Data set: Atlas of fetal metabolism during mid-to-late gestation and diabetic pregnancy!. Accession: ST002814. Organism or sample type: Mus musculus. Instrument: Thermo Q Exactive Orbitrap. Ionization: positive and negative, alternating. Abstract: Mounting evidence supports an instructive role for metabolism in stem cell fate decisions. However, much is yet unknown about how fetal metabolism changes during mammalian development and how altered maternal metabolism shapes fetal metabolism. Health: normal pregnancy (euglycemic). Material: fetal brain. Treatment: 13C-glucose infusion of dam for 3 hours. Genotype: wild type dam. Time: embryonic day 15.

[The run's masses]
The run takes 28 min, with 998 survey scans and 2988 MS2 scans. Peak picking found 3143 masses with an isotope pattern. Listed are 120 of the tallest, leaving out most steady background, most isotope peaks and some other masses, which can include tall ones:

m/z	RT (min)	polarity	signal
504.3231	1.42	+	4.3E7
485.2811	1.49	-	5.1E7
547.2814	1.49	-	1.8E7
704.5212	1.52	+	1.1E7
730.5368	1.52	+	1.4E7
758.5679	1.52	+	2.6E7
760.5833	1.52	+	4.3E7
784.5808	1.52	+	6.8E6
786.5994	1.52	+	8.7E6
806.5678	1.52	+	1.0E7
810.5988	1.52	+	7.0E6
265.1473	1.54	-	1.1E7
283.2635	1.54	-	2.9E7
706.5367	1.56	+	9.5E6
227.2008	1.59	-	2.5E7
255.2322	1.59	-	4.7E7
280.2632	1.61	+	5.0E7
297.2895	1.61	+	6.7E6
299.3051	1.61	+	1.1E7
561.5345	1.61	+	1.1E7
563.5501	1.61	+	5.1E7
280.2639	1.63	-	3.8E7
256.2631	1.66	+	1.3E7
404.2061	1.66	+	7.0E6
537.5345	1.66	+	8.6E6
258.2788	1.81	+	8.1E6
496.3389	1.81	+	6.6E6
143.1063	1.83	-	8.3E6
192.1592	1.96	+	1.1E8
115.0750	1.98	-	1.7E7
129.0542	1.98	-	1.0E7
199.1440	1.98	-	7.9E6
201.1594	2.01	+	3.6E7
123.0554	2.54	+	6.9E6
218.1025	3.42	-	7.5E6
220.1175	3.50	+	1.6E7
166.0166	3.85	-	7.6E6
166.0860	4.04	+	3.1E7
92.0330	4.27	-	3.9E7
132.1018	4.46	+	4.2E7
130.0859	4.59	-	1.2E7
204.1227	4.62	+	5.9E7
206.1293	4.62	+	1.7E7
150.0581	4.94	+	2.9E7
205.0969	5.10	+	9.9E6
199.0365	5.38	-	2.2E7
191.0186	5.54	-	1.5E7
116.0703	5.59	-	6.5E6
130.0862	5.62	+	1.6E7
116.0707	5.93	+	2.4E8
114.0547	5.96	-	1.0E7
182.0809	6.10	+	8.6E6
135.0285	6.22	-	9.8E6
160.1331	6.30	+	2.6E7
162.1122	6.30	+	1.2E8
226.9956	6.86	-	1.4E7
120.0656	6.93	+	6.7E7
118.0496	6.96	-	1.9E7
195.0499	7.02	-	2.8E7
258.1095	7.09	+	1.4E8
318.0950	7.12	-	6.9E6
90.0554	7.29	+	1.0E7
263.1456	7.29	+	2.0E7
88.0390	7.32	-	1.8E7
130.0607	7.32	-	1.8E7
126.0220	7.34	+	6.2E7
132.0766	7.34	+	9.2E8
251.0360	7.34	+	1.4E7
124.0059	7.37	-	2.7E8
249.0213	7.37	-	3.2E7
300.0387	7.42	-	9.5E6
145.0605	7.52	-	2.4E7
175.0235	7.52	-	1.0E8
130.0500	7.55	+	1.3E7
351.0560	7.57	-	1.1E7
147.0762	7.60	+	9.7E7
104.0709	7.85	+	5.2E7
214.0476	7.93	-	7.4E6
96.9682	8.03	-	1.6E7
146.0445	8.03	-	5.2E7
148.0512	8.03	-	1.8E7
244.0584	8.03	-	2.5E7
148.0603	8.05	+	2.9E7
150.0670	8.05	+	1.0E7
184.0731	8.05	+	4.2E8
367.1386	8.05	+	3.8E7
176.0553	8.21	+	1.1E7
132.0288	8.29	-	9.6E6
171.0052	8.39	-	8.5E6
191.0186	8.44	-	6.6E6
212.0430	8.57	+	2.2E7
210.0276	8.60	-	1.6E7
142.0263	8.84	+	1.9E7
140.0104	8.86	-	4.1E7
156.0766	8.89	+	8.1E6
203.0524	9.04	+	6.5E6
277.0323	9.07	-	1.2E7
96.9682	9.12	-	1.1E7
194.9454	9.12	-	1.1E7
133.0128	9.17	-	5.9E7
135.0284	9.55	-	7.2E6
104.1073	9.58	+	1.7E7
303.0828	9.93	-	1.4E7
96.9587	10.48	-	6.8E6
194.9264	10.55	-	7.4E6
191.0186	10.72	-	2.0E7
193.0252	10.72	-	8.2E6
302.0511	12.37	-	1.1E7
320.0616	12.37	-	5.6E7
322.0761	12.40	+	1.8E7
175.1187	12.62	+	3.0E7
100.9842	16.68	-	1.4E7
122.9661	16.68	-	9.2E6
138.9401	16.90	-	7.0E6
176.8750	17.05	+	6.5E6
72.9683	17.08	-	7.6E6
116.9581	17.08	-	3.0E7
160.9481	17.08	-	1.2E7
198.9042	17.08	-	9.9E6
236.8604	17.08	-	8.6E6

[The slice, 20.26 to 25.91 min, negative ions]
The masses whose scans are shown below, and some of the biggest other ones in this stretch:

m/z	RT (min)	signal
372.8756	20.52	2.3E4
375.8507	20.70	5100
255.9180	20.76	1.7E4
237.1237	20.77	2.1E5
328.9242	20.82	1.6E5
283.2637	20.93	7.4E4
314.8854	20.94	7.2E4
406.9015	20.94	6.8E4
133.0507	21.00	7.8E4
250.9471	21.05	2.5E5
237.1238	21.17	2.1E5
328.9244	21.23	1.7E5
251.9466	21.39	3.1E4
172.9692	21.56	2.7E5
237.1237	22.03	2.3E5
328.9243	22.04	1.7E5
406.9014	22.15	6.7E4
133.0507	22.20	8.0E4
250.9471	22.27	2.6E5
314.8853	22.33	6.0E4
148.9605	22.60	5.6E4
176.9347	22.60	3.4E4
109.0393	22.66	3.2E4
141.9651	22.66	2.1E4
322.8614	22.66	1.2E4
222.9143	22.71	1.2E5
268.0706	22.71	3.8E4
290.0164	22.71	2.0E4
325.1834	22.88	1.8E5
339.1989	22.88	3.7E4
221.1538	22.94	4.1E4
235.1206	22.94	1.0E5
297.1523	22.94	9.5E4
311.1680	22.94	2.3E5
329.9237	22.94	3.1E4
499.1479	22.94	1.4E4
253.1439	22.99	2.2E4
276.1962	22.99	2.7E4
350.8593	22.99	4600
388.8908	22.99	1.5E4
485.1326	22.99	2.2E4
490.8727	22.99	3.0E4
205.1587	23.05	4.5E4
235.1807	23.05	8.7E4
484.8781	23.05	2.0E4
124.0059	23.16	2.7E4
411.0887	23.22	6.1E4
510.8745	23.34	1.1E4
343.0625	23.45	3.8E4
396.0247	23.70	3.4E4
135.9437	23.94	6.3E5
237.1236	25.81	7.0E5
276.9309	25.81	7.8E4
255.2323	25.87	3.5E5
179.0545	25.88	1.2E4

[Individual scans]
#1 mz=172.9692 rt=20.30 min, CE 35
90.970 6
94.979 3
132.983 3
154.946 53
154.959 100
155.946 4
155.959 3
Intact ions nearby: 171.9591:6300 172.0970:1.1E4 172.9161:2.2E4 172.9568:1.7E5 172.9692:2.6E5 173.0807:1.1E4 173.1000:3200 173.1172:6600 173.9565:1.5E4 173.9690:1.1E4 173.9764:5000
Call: Likely inorganic or metal-containing ion. (p = 0.80)

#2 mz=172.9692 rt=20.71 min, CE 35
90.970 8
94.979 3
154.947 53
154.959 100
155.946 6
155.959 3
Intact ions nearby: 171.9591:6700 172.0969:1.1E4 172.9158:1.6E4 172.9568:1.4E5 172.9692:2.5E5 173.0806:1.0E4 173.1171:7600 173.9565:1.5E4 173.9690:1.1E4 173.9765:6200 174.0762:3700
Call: Likely inorganic or metal-containing ion. (p = 0.80)

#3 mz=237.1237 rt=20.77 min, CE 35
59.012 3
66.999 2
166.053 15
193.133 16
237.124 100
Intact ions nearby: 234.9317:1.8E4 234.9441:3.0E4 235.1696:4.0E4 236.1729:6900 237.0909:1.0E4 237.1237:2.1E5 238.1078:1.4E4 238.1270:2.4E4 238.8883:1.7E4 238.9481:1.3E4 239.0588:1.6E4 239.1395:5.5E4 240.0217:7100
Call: Best ion formula, uncertain: C12H17N2O3-. This scan alone may not settle the call.

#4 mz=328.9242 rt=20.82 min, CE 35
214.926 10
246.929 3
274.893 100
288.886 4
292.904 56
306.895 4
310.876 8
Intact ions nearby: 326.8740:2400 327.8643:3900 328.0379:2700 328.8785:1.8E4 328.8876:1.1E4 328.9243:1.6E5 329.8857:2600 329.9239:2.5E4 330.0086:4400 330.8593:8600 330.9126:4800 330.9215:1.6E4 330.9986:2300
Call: Likely inorganic or metal-containing ion. (p = 0.80)

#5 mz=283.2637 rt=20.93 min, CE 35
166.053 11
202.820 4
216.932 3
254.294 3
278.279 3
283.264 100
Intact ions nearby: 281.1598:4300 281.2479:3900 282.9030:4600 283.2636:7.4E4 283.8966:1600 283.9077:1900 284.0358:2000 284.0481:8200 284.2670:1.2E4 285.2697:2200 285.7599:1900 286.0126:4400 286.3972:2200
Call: Ion formula C18H35O2-; adduct and structure open.

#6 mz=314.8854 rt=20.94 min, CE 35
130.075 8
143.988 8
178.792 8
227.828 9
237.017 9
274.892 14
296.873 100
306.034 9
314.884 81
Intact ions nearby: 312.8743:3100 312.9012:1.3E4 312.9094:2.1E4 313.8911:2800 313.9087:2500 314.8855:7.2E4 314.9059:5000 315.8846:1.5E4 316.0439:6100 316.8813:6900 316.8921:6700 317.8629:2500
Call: Likely inorganic or metal-containing ion. (p = 0.65)

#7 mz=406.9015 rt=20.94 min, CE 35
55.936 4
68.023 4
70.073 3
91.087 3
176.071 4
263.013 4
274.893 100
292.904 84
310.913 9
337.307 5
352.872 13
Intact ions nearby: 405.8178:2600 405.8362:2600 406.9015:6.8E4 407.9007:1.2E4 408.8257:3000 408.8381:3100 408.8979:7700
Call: Likely inorganic or metal-containing ion. (p = 0.80)

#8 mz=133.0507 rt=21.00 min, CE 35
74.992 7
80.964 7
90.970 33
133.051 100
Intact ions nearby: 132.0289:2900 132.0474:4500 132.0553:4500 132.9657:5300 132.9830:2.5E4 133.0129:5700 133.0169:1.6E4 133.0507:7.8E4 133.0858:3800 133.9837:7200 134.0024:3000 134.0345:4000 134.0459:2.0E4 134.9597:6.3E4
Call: Ion formula C5H9O4-; adduct and structure open. This scan alone may not settle the call.

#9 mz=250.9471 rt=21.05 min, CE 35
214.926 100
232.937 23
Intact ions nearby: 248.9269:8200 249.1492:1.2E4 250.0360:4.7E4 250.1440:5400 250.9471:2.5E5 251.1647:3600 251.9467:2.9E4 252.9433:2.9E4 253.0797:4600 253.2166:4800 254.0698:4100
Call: Likely inorganic or metal-containing ion. (p = 0.80)

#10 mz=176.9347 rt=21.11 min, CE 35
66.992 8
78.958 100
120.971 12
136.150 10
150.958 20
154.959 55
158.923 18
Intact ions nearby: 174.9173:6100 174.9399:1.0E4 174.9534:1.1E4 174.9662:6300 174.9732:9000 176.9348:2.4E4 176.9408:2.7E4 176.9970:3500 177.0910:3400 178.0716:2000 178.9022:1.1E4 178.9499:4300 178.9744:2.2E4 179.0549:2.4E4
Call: Likely inorganic or metal-containing ion. (p = 0.80) The spectrum may be mixed.

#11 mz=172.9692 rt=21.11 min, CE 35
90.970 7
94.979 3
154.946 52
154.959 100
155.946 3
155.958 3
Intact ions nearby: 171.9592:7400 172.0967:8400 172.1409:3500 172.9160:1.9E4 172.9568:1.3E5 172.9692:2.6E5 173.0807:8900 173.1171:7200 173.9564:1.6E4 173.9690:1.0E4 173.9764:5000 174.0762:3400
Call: Likely inorganic or metal-containing ion. (p = 0.80)

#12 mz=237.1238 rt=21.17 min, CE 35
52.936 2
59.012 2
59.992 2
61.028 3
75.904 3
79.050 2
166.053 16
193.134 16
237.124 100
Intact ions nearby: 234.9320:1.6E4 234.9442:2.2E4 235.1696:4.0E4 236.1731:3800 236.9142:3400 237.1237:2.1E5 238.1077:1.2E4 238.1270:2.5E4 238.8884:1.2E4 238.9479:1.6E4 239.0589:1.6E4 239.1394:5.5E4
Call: Best ion formula, uncertain: C12H17N2O3-. This scan alone may not settle the call.

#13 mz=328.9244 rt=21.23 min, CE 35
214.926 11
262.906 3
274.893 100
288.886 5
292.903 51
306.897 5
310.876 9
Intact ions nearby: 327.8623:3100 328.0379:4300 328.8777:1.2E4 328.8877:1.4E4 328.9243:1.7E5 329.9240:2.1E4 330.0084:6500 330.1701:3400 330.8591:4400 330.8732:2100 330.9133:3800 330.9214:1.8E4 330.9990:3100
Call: Likely inorganic or metal-containing ion. (p = 0.80)

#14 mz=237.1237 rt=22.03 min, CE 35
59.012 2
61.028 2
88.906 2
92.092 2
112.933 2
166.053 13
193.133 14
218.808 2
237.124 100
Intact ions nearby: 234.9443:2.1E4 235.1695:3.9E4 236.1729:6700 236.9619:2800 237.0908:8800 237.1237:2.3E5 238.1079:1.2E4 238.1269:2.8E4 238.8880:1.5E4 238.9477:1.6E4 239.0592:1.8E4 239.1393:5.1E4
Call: Best ion formula, uncertain: C12H17N2O3-. This scan alone may not settle the call.

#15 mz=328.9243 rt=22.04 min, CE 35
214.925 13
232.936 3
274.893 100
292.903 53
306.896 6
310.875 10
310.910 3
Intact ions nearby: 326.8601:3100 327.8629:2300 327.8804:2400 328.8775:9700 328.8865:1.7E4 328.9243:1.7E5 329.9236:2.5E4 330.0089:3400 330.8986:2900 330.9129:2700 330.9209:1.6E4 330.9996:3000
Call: Likely inorganic or metal-containing ion. (p = 0.80)

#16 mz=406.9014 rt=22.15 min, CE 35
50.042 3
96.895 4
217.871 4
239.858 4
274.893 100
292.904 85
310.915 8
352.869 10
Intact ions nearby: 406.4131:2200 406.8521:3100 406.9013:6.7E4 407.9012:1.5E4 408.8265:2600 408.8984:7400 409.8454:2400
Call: Likely inorganic or metal-containing ion. (p = 0.80)

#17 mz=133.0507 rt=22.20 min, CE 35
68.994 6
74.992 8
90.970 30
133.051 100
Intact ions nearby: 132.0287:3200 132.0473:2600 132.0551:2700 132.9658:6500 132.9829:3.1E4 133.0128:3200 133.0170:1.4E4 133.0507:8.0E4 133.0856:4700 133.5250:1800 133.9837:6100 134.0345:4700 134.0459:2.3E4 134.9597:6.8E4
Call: Ion formula C5H9O4-; adduct and structure open. This scan alone may not settle the call.

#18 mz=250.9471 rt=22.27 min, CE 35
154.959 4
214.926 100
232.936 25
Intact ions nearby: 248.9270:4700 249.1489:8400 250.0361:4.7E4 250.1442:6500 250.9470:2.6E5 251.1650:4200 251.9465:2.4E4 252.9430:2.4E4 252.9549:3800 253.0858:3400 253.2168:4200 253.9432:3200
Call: Likely inorganic or metal-containing ion. (p = 0.80)

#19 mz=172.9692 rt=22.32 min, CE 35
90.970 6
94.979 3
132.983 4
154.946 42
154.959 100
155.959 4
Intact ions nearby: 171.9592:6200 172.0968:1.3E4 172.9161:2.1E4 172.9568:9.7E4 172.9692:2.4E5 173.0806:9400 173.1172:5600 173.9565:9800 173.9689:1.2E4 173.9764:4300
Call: Likely inorganic or metal-containing ion. (p = 0.80)

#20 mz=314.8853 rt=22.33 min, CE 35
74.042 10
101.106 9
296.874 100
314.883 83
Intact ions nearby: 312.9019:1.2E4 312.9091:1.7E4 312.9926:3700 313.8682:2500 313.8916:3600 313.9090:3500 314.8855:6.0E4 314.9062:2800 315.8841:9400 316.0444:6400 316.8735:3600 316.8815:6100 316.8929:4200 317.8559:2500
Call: Likely inorganic or metal-containing ion. This scan alone may not settle the call. (p = 0.78)

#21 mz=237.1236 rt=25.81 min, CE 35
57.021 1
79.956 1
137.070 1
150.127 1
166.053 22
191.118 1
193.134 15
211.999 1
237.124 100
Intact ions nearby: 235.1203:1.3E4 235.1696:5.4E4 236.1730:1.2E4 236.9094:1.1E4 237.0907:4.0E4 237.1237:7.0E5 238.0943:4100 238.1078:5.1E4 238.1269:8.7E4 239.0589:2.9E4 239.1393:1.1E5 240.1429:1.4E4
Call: Best ion formula, uncertain: C12H17N2O3-. This scan alone may not settle the call.

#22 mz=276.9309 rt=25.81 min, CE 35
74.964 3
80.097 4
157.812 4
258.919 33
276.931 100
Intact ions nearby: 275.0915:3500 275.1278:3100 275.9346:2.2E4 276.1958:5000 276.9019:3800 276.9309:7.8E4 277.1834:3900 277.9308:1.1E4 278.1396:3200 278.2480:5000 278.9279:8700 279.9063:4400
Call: Likely inorganic or metal-containing ion. (p = 0.65)

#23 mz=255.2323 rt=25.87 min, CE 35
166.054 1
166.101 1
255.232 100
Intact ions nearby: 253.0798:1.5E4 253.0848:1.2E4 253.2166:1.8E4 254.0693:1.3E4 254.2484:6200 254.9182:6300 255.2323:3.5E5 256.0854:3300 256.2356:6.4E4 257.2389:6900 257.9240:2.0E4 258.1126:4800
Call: Ion formula C16H31O2-; adduct and structure open. This scan alone may not settle the call.

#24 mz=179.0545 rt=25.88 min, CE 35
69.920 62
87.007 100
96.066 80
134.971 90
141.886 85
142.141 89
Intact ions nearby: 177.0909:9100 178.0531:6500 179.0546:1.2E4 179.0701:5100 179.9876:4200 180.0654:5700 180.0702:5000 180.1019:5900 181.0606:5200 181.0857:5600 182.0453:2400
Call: Best ion formula, uncertain: C6H11O6-. Another ion of the same compound would help confirm this. Some main peaks are unassigned, so the spectrum may be mixed.

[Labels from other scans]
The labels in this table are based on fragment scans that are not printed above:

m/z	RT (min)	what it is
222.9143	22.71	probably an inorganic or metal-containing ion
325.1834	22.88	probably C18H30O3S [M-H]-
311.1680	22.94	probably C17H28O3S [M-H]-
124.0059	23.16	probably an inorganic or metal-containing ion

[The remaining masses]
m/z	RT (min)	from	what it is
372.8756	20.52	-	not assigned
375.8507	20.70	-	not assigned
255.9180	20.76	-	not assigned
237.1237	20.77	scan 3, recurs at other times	tentatively C12H17N2O3- (perhaps background, or a peak's tail)
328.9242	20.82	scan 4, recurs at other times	probably an inorganic or metal-containing ion (perhaps background, or a peak's tail)
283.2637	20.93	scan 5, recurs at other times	probably C18H35O2- (perhaps background, or a peak's tail)
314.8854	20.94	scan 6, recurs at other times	probably an inorganic or metal-containing ion (perhaps background, or a peak's tail)
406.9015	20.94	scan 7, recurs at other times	probably an inorganic or metal-containing ion (perhaps background, or a peak's tail)
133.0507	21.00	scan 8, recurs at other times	probably C5H9O4- (perhaps background, or a peak's tail)
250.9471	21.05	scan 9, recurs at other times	probably an inorganic or metal-containing ion (perhaps background, or a peak's tail)
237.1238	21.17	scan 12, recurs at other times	tentatively C12H17N2O3- (perhaps background, or a peak's tail)
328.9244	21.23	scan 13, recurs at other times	probably an inorganic or metal-containing ion (perhaps background, or a peak's tail)
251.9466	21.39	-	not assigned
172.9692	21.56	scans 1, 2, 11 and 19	probably an inorganic or metal-containing ion
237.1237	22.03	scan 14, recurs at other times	tentatively C12H17N2O3- (perhaps background, or a peak's tail)
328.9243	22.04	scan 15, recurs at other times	probably an inorganic or metal-containing ion (perhaps background, or a peak's tail)
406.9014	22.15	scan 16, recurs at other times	probably an inorganic or metal-containing ion (perhaps background, or a peak's tail)
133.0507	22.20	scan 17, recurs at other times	probably C5H9O4- (perhaps background, or a peak's tail)
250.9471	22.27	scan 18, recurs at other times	probably an inorganic or metal-containing ion (perhaps background, or a peak's tail)
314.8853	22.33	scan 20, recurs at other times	probably an inorganic or metal-containing ion (perhaps background, or a peak's tail)
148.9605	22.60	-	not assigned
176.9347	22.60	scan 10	probably an inorganic or metal-containing ion
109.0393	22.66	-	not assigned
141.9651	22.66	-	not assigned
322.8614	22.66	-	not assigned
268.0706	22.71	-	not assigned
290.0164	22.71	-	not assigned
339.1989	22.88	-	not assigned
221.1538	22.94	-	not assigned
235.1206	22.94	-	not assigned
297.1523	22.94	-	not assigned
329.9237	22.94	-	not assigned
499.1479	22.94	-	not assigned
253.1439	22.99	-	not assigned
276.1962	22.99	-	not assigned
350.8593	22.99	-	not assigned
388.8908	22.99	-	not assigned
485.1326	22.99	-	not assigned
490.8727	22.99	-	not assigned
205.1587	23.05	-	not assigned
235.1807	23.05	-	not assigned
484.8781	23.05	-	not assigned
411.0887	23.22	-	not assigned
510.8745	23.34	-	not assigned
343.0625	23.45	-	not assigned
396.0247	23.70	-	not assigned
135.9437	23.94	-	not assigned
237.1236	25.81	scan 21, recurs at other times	tentatively C12H17N2O3- (perhaps background, or a peak's tail)
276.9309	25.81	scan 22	probably an inorganic or metal-containing ion
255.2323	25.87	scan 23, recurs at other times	probably C16H31O2- (perhaps background, or a peak's tail)
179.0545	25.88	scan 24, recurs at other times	tentatively C6H11O6- (the spectrum may be mixed) (perhaps background, or a peak's tail)